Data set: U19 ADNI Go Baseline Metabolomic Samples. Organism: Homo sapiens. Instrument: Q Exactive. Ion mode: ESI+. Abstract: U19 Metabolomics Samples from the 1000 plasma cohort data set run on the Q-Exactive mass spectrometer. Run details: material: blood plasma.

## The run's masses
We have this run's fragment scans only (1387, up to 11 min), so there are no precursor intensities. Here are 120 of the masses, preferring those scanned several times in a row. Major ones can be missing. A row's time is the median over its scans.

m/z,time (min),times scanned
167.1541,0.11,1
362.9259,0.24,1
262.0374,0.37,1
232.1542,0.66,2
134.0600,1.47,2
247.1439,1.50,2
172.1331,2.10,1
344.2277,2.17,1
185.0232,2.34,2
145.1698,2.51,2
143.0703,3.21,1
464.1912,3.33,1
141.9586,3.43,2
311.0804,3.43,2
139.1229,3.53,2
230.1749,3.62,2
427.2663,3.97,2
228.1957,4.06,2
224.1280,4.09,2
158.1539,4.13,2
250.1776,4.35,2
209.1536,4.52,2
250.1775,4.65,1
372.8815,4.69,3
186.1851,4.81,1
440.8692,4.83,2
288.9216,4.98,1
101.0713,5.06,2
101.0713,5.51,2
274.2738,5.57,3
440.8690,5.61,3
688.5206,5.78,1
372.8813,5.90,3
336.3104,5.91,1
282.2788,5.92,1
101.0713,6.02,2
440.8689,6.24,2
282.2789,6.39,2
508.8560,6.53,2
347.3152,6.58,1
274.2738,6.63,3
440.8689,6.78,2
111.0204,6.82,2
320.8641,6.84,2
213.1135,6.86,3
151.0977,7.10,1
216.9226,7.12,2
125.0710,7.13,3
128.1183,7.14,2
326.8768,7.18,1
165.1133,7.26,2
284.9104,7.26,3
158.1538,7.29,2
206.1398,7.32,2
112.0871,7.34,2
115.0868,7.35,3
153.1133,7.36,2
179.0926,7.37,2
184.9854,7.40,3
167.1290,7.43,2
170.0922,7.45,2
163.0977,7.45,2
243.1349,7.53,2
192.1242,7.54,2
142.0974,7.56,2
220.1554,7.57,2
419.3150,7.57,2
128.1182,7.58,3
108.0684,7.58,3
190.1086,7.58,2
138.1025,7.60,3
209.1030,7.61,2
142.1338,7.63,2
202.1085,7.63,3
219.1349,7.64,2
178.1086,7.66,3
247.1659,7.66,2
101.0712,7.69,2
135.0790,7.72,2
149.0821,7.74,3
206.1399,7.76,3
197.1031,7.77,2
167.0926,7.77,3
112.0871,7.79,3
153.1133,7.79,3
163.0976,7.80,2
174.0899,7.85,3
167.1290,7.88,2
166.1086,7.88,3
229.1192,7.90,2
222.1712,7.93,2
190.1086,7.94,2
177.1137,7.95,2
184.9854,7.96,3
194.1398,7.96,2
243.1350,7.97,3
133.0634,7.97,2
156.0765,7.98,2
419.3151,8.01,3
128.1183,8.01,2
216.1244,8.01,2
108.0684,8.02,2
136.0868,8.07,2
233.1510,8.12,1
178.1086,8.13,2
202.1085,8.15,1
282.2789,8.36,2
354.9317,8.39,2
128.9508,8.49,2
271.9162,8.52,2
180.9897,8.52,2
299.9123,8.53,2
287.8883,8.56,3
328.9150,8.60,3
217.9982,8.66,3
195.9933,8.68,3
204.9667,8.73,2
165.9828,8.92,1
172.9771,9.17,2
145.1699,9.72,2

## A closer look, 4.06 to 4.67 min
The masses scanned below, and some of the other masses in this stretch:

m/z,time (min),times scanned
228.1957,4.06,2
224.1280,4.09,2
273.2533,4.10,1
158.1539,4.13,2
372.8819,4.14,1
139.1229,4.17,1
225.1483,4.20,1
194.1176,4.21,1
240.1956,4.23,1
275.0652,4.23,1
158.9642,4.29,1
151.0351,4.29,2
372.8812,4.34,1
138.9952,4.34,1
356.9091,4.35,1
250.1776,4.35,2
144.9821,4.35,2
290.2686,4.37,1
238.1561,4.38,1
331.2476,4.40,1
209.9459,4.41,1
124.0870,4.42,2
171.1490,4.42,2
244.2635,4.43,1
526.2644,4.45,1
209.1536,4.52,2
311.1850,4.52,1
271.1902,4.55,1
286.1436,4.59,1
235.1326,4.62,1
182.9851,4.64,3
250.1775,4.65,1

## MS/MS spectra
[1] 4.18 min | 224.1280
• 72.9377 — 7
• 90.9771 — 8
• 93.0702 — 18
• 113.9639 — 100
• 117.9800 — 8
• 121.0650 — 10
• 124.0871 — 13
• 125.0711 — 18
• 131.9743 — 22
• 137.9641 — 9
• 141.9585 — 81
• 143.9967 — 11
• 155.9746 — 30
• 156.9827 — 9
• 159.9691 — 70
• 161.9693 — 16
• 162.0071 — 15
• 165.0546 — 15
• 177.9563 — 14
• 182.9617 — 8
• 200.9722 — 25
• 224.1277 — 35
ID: Tentative composition C12H18NO3+. A better scan would help confirm this. Some main peaks are unassigned, so the spectrum may be mixed.

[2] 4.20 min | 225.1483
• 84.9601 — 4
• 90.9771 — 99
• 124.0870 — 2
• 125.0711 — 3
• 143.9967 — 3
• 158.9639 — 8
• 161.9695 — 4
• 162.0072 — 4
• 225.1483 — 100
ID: The ion is C13H21O3+. A better scan would help confirm this.

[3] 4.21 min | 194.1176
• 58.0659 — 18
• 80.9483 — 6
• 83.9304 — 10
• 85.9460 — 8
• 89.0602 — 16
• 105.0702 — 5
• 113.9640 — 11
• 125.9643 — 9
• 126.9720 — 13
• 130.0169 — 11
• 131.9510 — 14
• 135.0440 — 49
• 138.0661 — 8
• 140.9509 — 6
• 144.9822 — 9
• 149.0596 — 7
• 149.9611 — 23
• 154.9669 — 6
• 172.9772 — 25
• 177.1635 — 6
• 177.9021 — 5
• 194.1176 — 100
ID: The ion is C11H16NO2+. A better scan would help confirm this.

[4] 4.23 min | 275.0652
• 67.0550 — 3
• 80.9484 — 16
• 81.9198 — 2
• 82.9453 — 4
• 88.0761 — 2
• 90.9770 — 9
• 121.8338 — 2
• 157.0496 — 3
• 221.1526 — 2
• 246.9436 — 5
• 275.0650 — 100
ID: By mass alone: 157.0496 C7H9O4+, 88.0761 C4H10NO+.

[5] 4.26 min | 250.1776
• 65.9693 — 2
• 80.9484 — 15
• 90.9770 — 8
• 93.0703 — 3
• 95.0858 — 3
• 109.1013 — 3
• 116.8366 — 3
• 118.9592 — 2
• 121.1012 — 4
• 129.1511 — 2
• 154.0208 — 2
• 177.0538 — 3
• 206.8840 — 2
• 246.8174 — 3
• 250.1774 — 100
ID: The ion is C13H25NNaO2+. This ion alone may not settle the call.

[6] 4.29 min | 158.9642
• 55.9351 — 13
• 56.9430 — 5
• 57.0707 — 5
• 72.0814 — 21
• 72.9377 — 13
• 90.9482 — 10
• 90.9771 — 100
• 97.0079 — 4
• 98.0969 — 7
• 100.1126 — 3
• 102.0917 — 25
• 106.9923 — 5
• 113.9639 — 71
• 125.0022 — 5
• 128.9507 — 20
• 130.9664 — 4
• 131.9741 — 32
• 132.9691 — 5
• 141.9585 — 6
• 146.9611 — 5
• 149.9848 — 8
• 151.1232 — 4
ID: Likely salt cluster ion.

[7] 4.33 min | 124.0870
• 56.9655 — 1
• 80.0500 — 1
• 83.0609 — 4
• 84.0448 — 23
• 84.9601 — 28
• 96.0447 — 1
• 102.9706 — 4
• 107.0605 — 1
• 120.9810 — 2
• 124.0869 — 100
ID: Tentative composition C6H10N3+. The call may need more than this one scan.

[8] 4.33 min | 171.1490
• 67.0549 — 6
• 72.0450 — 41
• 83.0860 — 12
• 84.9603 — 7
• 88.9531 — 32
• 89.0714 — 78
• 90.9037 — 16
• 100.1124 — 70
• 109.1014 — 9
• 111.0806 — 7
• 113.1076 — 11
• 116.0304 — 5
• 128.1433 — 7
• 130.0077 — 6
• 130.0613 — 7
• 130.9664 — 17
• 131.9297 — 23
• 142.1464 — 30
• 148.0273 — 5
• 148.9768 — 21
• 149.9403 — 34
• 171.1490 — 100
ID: Likely formula C9H18N2O ([M+H]+, ion C9H19N2O+).
Candidates for C9H18N2O [M+H]+, with the chance of each:
- 2-amino-N-cyclohexylpropanamide, CC(N)C(=O)NC1CCCCC1 (20%)
- none of these (80%)
Fragment ions:
- 67.0549 C5H7+ (loss of C4H12N2O)
- 72.0450 C3H6NO+ (loss of C6H13N)
- 83.0860 C6H11+ (loss of C3H8N2O)
- 89.0714 C3H9N2O+ (loss of C6H10)
- 100.1124 C6H14N+ (loss of C3H5NO)
- 109.1014 C8H13+ (loss of CH6N2O)
- 111.0806 C7H11O+ (loss of C2H8N2)
- 113.1076 C6H13N2+ (loss of C3H6O)
- 128.1433 C8H18N+ (loss of HNCO)
- 171.1490 C9H19N2O+ precursor

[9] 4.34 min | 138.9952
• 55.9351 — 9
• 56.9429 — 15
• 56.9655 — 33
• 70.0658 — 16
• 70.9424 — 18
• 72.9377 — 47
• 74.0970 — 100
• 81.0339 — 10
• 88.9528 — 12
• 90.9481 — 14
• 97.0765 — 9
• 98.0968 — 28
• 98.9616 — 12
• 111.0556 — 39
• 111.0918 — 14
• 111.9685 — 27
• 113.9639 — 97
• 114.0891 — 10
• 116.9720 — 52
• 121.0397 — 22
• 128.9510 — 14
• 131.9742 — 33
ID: Likely inorganic or metal-containing ion.

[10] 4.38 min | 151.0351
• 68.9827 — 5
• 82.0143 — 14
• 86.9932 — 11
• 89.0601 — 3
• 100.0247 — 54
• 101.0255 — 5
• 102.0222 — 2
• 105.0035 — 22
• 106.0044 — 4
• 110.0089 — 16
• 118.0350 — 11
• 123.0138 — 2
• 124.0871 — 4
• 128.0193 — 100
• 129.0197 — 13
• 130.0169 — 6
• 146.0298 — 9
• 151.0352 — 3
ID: Likely magnesium adduct ion: MgC5H7N2O2+.

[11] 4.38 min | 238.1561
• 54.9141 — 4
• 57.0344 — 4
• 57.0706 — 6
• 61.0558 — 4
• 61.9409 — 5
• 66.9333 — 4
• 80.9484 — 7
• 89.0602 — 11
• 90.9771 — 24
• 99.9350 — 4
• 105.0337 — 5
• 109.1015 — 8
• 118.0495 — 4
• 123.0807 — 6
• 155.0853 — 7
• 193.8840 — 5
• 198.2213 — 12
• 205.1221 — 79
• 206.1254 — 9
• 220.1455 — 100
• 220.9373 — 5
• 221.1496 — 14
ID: Precursor loses H2O to 220.1455. By mass alone: 123.0807 C8H11O+, 109.1015 C8H13+, 89.0602 C4H9O2+.

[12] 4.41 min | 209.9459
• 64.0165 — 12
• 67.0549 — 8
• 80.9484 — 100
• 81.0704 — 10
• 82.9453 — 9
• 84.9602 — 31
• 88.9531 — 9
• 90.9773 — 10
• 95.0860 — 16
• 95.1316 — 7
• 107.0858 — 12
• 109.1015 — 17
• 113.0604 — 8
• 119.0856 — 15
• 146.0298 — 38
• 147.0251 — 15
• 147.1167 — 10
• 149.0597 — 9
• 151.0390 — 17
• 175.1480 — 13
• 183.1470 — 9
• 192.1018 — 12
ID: Unassigned.

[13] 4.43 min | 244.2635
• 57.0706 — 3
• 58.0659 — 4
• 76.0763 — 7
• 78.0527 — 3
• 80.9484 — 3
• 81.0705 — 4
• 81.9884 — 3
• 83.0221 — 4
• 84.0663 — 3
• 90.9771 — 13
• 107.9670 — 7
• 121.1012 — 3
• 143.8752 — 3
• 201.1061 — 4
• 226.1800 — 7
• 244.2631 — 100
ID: Tentative composition C15H34NO+.

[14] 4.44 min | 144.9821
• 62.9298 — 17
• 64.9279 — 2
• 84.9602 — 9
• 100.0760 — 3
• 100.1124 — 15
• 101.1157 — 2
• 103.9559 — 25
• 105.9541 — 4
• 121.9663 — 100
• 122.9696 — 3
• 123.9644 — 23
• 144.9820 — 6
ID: Likely inorganic or metal-containing ion.

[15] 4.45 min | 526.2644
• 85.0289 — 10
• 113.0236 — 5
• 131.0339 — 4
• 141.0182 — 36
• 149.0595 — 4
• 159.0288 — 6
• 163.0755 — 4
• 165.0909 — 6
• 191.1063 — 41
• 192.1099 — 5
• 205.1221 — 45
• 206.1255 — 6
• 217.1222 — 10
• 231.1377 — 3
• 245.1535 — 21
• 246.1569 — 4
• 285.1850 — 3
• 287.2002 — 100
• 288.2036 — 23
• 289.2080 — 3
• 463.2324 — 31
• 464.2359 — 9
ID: Likely formula C26H36O10 ([M+NH4]+, ion C26H40NO10+). Class: Prenol lipids.
Fragment ions:
- 85.0289 C4H5O2+
- 113.0236 C5H5O3+
- 141.0182 C6H5O4+
- 159.0288 C6H7O5+
- 165.0909 C10H13O2+
- 191.1063 C12H15O2+
- 205.1221 C13H17O2+
- 217.1222 C14H17O2+
- 245.1535 C16H21O2+
- 287.2002 C19H27O2+
- 463.2324 C25H35O8+ (loss of CH5NO2)

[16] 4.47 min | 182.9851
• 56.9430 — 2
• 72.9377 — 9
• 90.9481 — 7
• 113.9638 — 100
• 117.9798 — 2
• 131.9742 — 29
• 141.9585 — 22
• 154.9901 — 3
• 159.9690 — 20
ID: Likely inorganic or metal-containing ion.

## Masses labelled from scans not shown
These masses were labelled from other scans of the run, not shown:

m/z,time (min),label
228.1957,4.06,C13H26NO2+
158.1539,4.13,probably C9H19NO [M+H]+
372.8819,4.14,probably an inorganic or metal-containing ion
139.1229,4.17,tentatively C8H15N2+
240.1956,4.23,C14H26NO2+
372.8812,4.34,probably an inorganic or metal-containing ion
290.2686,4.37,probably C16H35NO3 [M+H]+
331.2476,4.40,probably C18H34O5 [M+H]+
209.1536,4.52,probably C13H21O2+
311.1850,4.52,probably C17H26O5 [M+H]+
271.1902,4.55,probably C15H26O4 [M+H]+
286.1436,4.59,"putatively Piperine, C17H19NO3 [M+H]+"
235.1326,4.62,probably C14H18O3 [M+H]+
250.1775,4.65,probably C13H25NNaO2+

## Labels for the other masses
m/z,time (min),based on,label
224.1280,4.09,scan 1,tentatively C12H18NO3+ (the spectrum may be mixed)
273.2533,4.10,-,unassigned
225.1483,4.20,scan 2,probably C13H21O3+
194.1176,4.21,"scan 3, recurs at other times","probably C11H16NO2+ (perhaps background, or a peak's tail)"
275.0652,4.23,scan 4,unassigned
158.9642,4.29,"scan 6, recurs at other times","probably a salt cluster ion (perhaps background, or a peak's tail)"
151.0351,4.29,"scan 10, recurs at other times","probably a magnesium adduct ion (perhaps background, or a peak's tail)"
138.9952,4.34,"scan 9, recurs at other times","probably an inorganic or metal-containing ion (perhaps background, or a peak's tail)"
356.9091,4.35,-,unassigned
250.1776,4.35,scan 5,probably C13H25NNaO2+
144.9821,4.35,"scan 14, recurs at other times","probably an inorganic or metal-containing ion (perhaps background, or a peak's tail)"
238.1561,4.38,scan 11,unassigned
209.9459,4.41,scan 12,unassigned
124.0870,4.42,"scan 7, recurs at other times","tentatively C6H10N3+ (perhaps background, or a peak's tail)"
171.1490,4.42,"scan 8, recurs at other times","probably C9H18N2O [M+H]+ (perhaps background, or a peak's tail)"
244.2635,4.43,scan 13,tentatively C15H34NO+
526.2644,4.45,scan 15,probably C26H36O10 [M+NH4]+
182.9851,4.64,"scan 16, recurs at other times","probably an inorganic or metal-containing ion (perhaps background, or a peak's tail)"